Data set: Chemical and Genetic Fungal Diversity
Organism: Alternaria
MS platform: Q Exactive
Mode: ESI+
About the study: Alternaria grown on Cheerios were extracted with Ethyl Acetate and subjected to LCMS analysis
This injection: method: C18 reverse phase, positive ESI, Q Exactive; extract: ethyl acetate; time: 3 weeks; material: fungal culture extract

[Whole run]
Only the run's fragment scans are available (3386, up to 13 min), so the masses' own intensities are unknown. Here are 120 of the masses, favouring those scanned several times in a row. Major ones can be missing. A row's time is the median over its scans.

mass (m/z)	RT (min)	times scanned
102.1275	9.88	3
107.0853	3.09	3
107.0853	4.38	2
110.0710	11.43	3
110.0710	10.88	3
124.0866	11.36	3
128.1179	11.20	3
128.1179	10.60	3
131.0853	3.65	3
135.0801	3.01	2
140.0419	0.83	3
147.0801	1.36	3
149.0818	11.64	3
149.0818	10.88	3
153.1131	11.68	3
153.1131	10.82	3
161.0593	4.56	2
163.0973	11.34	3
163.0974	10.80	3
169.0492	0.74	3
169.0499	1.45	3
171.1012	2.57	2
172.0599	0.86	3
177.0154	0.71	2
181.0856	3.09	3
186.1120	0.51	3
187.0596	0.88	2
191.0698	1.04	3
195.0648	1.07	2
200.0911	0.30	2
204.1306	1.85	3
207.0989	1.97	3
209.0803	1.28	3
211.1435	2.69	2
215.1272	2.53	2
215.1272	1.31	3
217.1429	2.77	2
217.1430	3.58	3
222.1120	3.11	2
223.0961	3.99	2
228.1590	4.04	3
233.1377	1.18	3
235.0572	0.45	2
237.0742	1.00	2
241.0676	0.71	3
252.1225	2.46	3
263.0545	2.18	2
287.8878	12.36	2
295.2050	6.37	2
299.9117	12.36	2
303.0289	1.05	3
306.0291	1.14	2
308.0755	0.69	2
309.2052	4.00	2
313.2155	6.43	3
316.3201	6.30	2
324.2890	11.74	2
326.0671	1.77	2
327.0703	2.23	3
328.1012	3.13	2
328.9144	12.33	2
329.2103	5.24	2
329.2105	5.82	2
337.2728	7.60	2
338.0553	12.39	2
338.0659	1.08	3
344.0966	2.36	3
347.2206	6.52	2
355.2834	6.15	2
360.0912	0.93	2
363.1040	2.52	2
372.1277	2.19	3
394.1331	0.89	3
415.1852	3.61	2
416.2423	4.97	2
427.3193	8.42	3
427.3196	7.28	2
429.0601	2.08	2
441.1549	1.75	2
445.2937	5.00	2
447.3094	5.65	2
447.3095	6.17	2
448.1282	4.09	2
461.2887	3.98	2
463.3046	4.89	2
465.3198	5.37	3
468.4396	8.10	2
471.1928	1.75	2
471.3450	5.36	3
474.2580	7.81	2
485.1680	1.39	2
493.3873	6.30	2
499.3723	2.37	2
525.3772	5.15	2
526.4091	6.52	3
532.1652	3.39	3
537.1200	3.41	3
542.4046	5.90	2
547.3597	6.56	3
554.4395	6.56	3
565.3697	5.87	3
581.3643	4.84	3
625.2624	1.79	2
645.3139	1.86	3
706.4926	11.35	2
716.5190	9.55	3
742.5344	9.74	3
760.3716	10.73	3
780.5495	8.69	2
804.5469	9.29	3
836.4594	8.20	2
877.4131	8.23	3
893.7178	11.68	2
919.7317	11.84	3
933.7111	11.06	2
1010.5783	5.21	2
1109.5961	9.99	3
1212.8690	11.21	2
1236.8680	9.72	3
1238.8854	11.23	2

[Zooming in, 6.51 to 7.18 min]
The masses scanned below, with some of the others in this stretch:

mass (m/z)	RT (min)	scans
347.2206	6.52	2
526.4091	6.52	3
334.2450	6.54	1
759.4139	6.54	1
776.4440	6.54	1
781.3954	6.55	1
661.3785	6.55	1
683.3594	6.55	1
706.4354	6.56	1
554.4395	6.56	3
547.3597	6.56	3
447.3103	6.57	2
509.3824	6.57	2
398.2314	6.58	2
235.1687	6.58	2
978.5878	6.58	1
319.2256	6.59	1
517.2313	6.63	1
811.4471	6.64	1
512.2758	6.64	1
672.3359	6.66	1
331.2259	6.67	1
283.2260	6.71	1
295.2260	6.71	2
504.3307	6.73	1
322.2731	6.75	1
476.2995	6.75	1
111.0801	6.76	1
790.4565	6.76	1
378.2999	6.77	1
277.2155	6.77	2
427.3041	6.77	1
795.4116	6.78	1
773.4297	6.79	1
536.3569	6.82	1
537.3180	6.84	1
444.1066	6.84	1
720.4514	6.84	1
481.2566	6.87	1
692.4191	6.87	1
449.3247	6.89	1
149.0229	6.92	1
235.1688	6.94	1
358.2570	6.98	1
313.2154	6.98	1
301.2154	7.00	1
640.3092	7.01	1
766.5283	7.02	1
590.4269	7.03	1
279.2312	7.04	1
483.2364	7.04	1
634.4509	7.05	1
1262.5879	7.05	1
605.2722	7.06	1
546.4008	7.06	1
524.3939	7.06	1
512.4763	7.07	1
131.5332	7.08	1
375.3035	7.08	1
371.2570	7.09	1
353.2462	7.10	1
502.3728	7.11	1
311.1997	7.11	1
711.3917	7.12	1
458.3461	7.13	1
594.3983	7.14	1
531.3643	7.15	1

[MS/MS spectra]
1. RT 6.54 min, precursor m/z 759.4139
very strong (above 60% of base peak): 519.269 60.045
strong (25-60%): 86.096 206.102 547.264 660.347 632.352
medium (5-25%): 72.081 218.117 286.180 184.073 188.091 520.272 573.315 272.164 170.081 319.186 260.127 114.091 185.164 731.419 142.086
Precursor loses CO to 731.419. Small ions: 170.081 C8H12NO3+, 142.086 C7H12NO2+, 114.091 C6H12NO+, 86.096 C5H12N+, 72.081 C4H10N+, 60.045 C2H6NO+.

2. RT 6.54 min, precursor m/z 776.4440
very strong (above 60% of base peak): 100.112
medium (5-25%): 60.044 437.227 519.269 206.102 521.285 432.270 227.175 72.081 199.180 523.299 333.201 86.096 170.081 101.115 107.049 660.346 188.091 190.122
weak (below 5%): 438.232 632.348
Small ions: 170.081 C8H12NO3+, 107.049 C7H7O+, 100.112 C6H14N+, 86.096 C5H12N+, 72.081 C4H10N+, 60.044 C2H6NO+.

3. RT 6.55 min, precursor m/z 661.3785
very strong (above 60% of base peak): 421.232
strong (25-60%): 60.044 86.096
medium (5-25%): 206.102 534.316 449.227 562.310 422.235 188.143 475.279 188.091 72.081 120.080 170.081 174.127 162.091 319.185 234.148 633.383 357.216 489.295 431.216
Likely formula C34H52N4O9 ([M+H]+, ion C34H53N4O9+). Estimated probability 0.71.
Peaks: 60.044 = C2H6NO+; 72.081 = C4H10N+; 86.096 = C5H12N+; 120.080 = C8H10N+; 162.091 = C10H12NO+; 170.081 = C8H12NO3+; 174.127 = C12H16N+; 188.091 = C8H14NO4+; 188.143 = C13H18N+; 206.102 = C8H16NO5+; 234.148 = C14H20NO2+; 319.185 = C14H27N2O6+; 357.216 = C21H29N2O3+; 421.232 = C22H33N2O6+; 431.216 = C23H31N2O6+; 449.227 = C23H33N2O7+; 475.279 = C26H39N2O6+; 489.295 = C27H41N2O6+; 534.316 = C28H44N3O7+; 562.310 = C29H44N3O8+ loss of C5H9NO; 633.383 = C33H53N4O8+ loss of CO

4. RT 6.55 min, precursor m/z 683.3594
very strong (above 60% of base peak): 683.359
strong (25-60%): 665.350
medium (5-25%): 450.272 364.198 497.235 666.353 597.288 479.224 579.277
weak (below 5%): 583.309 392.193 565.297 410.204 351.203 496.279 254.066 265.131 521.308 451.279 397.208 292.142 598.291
Elutes with scan 3, and the two masses fit one molecule, C34H52N4O9, as [M+H]+ there and [M+Na]+ here. The ion is then C34H52N4NaO9+.
Peaks: 254.066 = C11H12NO6+; 265.131 = C15H18N2NaO+; 292.142 = C16H19N3NaO+; 351.203 = C20H28N2NaO2+; 364.198 = C20H27N3NaO2+; 392.193 = C21H27N3NaO3+; 410.204 = C21H29N3NaO4+; 450.272 = C25H37N3NaO3+; 497.235 = C24H34N4NaO6+; 521.308 = C28H42N4NaO4+; 565.297 = C29H42N4NaO6+; 579.277 = C29H40N4NaO7+; 597.288 = C29H42N4NaO8+ loss of C5H10O; 665.350 = C34H50N4NaO8+ loss of H2O; 683.359 = C34H52N4NaO9+ precursor

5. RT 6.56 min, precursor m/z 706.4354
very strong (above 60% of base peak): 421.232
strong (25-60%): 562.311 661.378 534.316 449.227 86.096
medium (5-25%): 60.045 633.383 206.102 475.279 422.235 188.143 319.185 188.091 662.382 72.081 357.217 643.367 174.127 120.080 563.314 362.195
Precursor loses C2H7N to 661.378. Small ions: 174.127 C12H16N+, 120.080 C8H10N+, 86.096 C5H12N+, 72.081 C4H10N+, 60.045 C2H6NO+. Commonly read as 86.096 (leucine or isoleucine immonium), though other structures fit.

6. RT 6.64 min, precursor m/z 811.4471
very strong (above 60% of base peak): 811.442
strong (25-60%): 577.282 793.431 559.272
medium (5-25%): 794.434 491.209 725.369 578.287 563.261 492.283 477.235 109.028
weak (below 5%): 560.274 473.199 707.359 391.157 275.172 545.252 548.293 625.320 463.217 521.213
Tentative composition C38H68NO17+. What was isolated is the M+1 isotope of that ion.

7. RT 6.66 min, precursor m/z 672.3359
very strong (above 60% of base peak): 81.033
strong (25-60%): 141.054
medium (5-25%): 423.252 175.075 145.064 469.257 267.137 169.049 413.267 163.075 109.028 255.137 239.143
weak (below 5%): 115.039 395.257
Tentative formulas, best first: C36H50NO11+, score 0.59. Under C36H50NO11+: fragment formulas: 469.257 C28H37O6+, 423.252 C27H35O4+, 413.267 C26H37O4+, 395.257 C26H35O3+, 267.137 C18H19O2+, 255.137 C17H19O2+, 239.143 C17H19O+, 175.075 C11H11O2+, 169.049 C8H9O4+, 163.075 C10H11O2+, 145.064 C10H9O+, 141.054 C7H9O3+, 115.039 C5H7O3+, 109.028 C6H5O2+, 81.033 C5H5O+.

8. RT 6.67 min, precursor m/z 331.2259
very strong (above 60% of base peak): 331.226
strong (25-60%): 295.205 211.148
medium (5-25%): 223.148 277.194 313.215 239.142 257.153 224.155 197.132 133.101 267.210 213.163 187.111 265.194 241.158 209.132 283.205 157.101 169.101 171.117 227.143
Level 3: related to the [M+H-2H2O]+ ion of 1beta-Hydroxycholic acid, CC(CCC(=O)O)C1CCC2C3C(O)CC4CC(O)CC(O)C4(C)C3CC(O)C12C, with -C3H6O (-58.0419 Da). Ion formula C21H31O3+. The scaffold is a hypothesis.
Peaks: 133.101 = C10H13+; 157.101 = C12H13+; 169.101 = C13H13+; 171.117 = C13H15+; 187.111 = C13H15O+; 197.132 = C15H17+; 211.148 = C16H19+; 213.163 = C16H21+; 227.143 = C16H19O+; 241.158 = C17H21O+ loss of C4H10O2; 277.194 = C21H25+ loss of 3 H2O; 295.205 = C21H27O+ loss of 2 H2O; 313.215 = C21H29O2+ loss of H2O; 331.226 = C21H31O3+ precursor

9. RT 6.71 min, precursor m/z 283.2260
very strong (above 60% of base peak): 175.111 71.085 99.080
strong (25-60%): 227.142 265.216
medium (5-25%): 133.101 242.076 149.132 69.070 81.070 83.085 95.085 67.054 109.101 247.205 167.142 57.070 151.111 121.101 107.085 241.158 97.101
Likely formula C17H30O3 ([M+H]+, ion C17H31O3+). Estimated probability 0.91.
Peaks: 57.070 = C4H9+; 67.054 = C5H7+; 69.070 = C5H9+; 71.085 = C5H11+; 81.070 = C6H9+; 83.085 = C6H11+; 95.085 = C7H11+; 97.101 = C7H13+; 99.080 = C6H11O+; 107.085 = C8H11+; 109.101 = C8H13+; 133.101 = C10H13+; 149.132 = C11H17+; 151.111 = C10H15O+; 167.142 = C11H19O+; 247.205 = C17H27O+ loss of 2 H2O; 265.216 = C17H29O2+ loss of H2O

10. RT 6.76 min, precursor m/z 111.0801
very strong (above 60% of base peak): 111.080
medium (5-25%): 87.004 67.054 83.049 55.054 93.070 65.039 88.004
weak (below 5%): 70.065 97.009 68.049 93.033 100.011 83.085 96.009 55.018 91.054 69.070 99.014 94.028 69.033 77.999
Precursor loses H2O to 93.070, CO to 83.085, C2H4 to 83.049, C2H6O to 65.039. Small ions: 93.070 C7H9+, 83.085 C6H11+, 83.049 C5H7O+, 70.065 C4H8N+, 69.070 C5H9+, 69.033 C4H5O+, 68.049 C4H6N+, 67.054 C5H7+, 65.039 C5H5+, 55.054 C4H7+, 55.018 C3H3O+. Commonly read as 70.065 (proline immonium), though other structures fit.

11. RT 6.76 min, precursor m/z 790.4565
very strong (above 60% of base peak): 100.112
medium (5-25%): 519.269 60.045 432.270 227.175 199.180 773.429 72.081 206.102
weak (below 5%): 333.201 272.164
Small ions: 100.112 C6H14N+, 72.081 C4H10N+, 60.045 C2H6NO+.

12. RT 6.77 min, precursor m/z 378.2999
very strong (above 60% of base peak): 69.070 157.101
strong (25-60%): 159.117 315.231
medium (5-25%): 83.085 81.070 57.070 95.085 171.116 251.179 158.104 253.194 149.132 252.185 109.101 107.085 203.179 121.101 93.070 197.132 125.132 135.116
Tentative composition C23H40NO3+. Estimated probability 0.68.
Peaks: 57.070 = C4H9+; 69.070 = C5H9+; 81.070 = C6H9+; 83.085 = C6H11+; 93.070 = C7H9+; 95.085 = C7H11+; 107.085 = C8H11+; 109.101 = C8H13+; 125.132 = C9H17+; 135.116 = C10H15+; 149.132 = C11H17+; 157.101 = C12H13+; 159.117 = C12H15+; 171.116 = C13H15+; 197.132 = C15H17+; 203.179 = C15H23+; 315.231 = C21H31O2+

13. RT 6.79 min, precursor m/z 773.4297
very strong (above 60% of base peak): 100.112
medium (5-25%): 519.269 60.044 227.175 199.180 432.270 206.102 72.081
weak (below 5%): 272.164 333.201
Small ions: 100.112 C6H14N+, 72.081 C4H10N+, 60.044 C2H6NO+.

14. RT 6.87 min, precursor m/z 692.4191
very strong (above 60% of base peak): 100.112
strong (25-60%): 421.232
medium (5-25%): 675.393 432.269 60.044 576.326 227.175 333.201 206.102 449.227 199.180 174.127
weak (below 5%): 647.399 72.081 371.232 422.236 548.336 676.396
Likely formula C35H54N4O9 ([M+NH4]+, ion C35H58N5O9+). Estimated probability 0.93. Class: Peptidomimetics.
Peaks: 60.044 = C2H6NO+; 72.081 = C4H10N+; 100.112 = C6H14N+; 174.127 = C12H16N+; 199.180 = C11H23N2O+; 206.102 = C8H16NO5+; 227.175 = C12H23N2O2+; 333.201 = C15H29N2O6+; 371.232 = C22H31N2O3+; 421.232 = C22H33N2O6+; 432.269 = C20H38N3O7+; 449.227 = C23H33N2O7+; 576.326 = C30H46N3O8+; 647.399 = C34H55N4O8+ loss of CH3NO; 675.393 = C35H55N4O9+ loss of NH3

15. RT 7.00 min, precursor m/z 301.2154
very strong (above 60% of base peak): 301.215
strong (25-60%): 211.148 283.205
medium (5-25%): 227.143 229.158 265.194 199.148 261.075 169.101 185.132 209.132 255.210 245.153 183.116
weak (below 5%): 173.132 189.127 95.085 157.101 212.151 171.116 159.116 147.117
Ion formula C20H29O2+; adduct and structure open. Estimated probability 1.00.
Peaks: 95.085 = C7H11+; 147.117 = C11H15+; 157.101 = C12H13+; 159.116 = C12H15+; 169.101 = C13H13+; 171.116 = C13H15+; 173.132 = C13H17+; 183.116 = C14H15+; 185.132 = C14H17+; 189.127 = C13H17O+; 199.148 = C15H19+; 211.148 = C16H19+ loss of C4H10O2; 227.143 = C16H19O+ loss of C4H10O; 229.158 = C16H21O+ loss of C4H8O; 245.153 = C16H21O2+ loss of C4H8; 255.210 = C19H27+ loss of CH2O2; 265.194 = C20H25+ loss of 2 H2O; 283.205 = C20H27O+ loss of H2O; 301.215 = C20H29O2+ precursor

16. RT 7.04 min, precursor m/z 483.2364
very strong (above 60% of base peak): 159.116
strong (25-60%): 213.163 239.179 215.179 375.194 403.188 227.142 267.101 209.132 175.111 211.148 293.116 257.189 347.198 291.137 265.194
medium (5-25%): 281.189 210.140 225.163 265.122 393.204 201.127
Tentative composition C28H35O7+. Estimated probability 0.88.
Peaks: 159.116 = C12H15+; 175.111 = C12H15O+; 201.127 = C14H17O+; 209.132 = C16H17+; 210.140 = C16H18+•; 211.148 = C16H19+; 213.163 = C16H21+; 215.179 = C16H23+; 225.163 = C17H21+; 227.142 = C16H19O+; 239.179 = C18H23+; 257.189 = C18H25O+; 265.122 = C18H17O2+; 265.194 = C20H25+; 267.101 = C17H15O3+; 281.189 = C20H25O+; 291.137 = C20H19O2+; 293.116 = C19H17O3+; 375.194 = C25H27O3+; 393.204 = C25H29O4+ loss of C3H6O3; 403.188 = C26H27O4+

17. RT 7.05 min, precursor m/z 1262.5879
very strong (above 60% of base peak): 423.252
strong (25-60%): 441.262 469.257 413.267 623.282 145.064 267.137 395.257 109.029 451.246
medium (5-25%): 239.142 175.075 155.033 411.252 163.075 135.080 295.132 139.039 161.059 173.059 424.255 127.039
Small ions: 155.033 C7H7O4+, 139.039 C7H7O3+, 135.080 C9H11O+, 127.039 C6H7O3+.

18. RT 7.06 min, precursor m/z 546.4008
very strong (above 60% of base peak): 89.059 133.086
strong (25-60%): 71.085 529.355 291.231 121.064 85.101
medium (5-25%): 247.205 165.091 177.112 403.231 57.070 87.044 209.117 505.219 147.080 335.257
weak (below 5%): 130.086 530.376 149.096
Likely formula C29H52O8 ([M+NH4]+, ion C29H56NO8+). Estimated probability 0.96. Class: Phenol ethers.
Peaks: 57.070 = C4H9+; 71.085 = C5H11+; 85.101 = C6H13+; 87.044 = C4H7O2+; 121.064 = C8H9O+; 147.080 = C10H11O+; 149.096 = C10H13O+; 165.091 = C10H13O2+; 209.117 = C12H17O3+; 247.205 = C17H27O+; 291.231 = C19H31O2+; 403.231 = C20H35O8+
Chance of each structure for C29H52O8 [M+NH4]+: CCCCCCCCCc1ccc(OCCOCCOCCOCCOCCOCCOCCO)cc1, p=49%; CCCCCCC(C)(C)c1ccc(OCCOCCOCCOCCOCCOCCOCCO)cc1, p=6%; CCC(C)CCC(CC)c1ccc(OCCOCCOCCOCCOCCOCCOCCO)cc1, p=5%; CC(C)CCCCCCc1ccc(OCCOCCOCCOCCOCCOCCOCCO)cc1, p=3%; something else, p=37%

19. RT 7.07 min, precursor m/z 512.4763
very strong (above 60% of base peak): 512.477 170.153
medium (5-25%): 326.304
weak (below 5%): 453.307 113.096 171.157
Tentative composition C30H62N3O3+. Estimated probability 0.67.
Peaks: 113.096 = C7H13O+; 170.153 = C10H20NO+; 326.304 = C20H40NO2+; 512.477 = C30H62N3O3+ precursor

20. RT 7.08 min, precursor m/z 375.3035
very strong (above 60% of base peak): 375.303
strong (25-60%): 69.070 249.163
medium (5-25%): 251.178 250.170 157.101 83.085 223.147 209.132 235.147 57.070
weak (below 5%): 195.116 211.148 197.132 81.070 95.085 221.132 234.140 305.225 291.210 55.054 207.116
Ion formula C28H39+; adduct and structure open. Estimated probability 1.00.
Peaks: 55.054 = C4H7+; 57.070 = C4H9+; 69.070 = C5H9+; 81.070 = C6H9+; 83.085 = C6H11+; 95.085 = C7H11+; 157.101 = C12H13+; 195.116 = C15H15+; 197.132 = C15H17+; 207.116 = C16H15+; 209.132 = C16H17+; 211.148 = C16H19+; 221.132 = C17H17+; 223.147 = C17H19+; 235.147 = C18H19+; 249.163 = C19H21+; 250.170 = C19H22+•; 251.178 = C19H23+; 291.210 = C22H27+ loss of C6H12; 305.225 = C23H29+ loss of C5H10; 375.303 = C28H39+ precursor

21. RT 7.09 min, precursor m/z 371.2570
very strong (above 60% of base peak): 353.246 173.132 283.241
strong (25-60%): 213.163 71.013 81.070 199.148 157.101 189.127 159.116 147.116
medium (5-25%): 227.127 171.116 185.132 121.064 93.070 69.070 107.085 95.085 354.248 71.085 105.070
Ion formula C24H35O3+; adduct and structure open. Estimated probability 0.99.
Peaks: 69.070 = C5H9+; 71.013 = C3H3O2+; 71.085 = C5H11+; 81.070 = C6H9+; 93.070 = C7H9+; 95.085 = C7H11+; 105.070 = C8H9+; 107.085 = C8H11+; 121.064 = C8H9O+; 147.116 = C11H15+; 157.101 = C12H13+; 159.116 = C12H15+; 171.116 = C13H15+; 173.132 = C13H17+; 185.132 = C14H17+; 189.127 = C13H17O+; 199.148 = C15H19+; 213.163 = C16H21+; 283.241 = C21H31+ loss of C3H4O3; 353.246 = C24H33O2+ loss of H2O

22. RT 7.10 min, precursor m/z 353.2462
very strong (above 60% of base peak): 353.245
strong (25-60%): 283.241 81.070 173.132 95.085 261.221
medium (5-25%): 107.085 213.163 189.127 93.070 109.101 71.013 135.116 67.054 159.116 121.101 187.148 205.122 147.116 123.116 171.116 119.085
Ion formula C24H33O2+; adduct and structure open. Estimated probability 0.99.
Peaks: 67.054 = C5H7+; 71.013 = C3H3O2+; 81.070 = C6H9+; 93.070 = C7H9+; 95.085 = C7H11+; 107.085 = C8H11+; 109.101 = C8H13+; 119.085 = C9H11+; 123.116 = C9H15+; 135.116 = C10H15+; 147.116 = C11H15+; 159.116 = C12H15+; 171.116 = C13H15+; 173.132 = C13H17+; 187.148 = C14H19+; 189.127 = C13H17O+; 205.122 = C13H17O2+; 213.163 = C16H21+; 261.221 = C18H29O+ loss of C6H4O; 283.241 = C21H31+ loss of C3H2O2; 353.245 = C24H33O2+ precursor

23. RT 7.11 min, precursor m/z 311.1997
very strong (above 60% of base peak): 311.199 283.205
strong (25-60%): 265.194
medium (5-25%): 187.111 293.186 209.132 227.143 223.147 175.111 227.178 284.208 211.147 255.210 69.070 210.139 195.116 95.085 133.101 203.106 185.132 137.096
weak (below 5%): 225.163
Ion formula C21H27O2+; adduct and structure open. Estimated probability 1.00.
Peaks: 69.070 = C5H9+; 95.085 = C7H11+; 133.101 = C10H13+; 137.096 = C9H13O+; 175.111 = C12H15O+; 185.132 = C14H17+; 187.111 = C13H15O+; 195.116 = C15H15+; 203.106 = C13H15O2+; 209.132 = C16H17+; 211.147 = C16H19+; 223.147 = C17H19+ loss of C4H8O2; 225.163 = C17H21+ loss of C4H6O2; 227.143 = C16H19O+ loss of C5H8O; 227.178 = C17H23+ loss of C4H4O2; 255.210 = C19H27+ loss of C2O2; 265.194 = C20H25+ loss of CH2O2; 283.205 = C20H27O+ loss of CO; 311.199 = C21H27O2+ precursor

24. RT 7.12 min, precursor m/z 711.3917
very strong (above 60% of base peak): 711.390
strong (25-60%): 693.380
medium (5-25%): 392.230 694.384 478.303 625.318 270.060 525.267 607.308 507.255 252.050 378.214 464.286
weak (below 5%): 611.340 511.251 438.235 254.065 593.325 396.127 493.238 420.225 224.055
Tentative formulas, best first: C36H56N4NaO9+, score 0.32. Precursor loses H2O to 693.380.

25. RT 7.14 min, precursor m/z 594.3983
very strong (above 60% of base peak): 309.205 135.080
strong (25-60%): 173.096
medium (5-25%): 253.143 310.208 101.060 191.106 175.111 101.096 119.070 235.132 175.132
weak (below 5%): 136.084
Likely formula C33H52O8 ([M+NH4]+, ion C33H56NO8+). Estimated probability 0.99. Class: Benzene and substituted derivatives.
Peaks: 101.060 = C5H9O2+; 101.096 = C6H13O+; 119.070 = C5H11O3+; 135.080 = C9H11O+; 173.096 = C12H13O+; 175.111 = C12H15O+; 175.132 = C9H19O3+; 191.106 = C12H15O2+; 235.132 = C14H19O3+; 253.143 = C14H21O4+; 309.205 = C18H29O4+
Chance of each structure for C33H52O8 [M+NH4]+: CCCCOCCOCC(O)COc1ccc(C(C)(C)c2ccc(OCC(O)COCCOCCCC)cc2)cc1 (in silico), p=21%; something else, p=79%

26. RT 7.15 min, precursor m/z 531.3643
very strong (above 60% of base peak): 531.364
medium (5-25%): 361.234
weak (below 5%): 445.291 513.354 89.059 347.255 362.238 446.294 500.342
Likely formula C30H52O6 ([M+Na]+, ion C30H52NaO6+). Estimated probability 0.98. Class: Prenol lipids.
Peaks: 347.255 = C20H36NaO3+; 361.234 = C20H34NaO4+; 445.291 = C25H42NaO5+ loss of C5H10O; 513.354 = C30H50NaO5+ loss of H2O; 531.364 = C30H52NaO6+ precursor

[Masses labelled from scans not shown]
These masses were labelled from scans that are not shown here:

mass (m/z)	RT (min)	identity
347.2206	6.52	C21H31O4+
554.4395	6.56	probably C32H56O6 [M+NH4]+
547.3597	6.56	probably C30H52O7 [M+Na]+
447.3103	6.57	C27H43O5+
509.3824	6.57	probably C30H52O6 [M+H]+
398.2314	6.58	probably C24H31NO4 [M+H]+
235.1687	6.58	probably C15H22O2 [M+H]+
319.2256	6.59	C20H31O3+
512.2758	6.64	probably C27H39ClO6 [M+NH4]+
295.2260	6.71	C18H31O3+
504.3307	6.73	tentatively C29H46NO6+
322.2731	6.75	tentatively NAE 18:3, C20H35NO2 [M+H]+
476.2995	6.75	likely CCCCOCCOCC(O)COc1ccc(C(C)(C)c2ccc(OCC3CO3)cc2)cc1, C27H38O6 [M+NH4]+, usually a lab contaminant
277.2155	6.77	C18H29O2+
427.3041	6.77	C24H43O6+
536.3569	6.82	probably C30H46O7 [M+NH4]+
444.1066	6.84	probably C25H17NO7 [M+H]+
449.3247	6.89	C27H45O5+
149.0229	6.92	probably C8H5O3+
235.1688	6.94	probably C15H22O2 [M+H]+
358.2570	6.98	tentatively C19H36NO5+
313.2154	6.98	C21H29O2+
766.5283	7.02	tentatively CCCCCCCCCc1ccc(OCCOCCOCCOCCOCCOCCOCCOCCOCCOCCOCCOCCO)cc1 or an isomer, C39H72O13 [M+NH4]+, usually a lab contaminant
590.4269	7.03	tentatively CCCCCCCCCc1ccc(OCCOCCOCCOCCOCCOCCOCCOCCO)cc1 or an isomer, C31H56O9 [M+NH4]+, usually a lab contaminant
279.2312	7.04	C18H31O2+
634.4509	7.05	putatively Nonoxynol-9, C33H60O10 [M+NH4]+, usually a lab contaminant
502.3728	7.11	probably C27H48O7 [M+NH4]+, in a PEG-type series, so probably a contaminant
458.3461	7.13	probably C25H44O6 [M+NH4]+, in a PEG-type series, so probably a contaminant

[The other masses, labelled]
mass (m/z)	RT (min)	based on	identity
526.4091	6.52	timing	probably [M+NH4]+ of the molecule that gives 509.3824 (C30H52O6)
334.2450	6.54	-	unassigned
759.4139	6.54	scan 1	unassigned
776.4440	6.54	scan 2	unassigned
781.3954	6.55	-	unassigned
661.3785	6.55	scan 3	probably C34H52N4O9 [M+H]+
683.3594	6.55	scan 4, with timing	probably [M+Na]+ of the molecule that gives 661.3785 (C34H52N4O9)
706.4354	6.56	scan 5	unassigned
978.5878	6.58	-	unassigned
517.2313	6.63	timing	probably [M+Na]+ of the molecule that gives 512.2758 (C27H39ClO6)
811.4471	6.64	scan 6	perhaps an isotope peak of C38H68NO17+
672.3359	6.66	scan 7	unassigned
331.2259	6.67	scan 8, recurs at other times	C21H31O3+ (perhaps background, or a peak's tail)
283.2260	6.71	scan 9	probably C17H30O3 [M+H]+
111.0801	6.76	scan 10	unassigned
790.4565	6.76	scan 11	unassigned
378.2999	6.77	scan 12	tentatively C23H40NO3+
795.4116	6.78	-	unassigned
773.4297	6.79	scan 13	unassigned
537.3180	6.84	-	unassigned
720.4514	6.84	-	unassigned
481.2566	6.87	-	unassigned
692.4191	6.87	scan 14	probably C35H54N4O9 [M+NH4]+
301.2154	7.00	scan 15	C20H29O2+
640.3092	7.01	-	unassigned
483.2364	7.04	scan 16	tentatively C28H35O7+
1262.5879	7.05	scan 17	unassigned
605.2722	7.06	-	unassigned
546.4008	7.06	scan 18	probably C29H52O8 [M+NH4]+, in a PEG-type series, so probably a contaminant
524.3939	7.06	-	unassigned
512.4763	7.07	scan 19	tentatively C30H62N3O3+
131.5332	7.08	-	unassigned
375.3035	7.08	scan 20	C28H39+
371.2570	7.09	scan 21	C24H35O3+
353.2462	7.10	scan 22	C24H33O2+
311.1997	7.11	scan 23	C21H27O2+
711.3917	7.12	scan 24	unassigned
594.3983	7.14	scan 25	probably C33H52O8 [M+NH4]+
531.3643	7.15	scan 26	probably C30H52O6 [M+Na]+

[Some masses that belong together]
- At 6.55 min, 2 masses probably come from one molecule, C34H52N4O9: 661.3785 [M+H]+ and 683.3594 [M+Na]+.
- At 6.57 min, 2 masses probably come from one molecule, C30H52O6: 509.3824 [M+H]+ and 526.4091 [M+NH4]+.
- At 6.64 min, 2 masses probably come from one molecule, C27H39ClO6: 512.2758 [M+NH4]+ and 517.2313 [M+Na]+.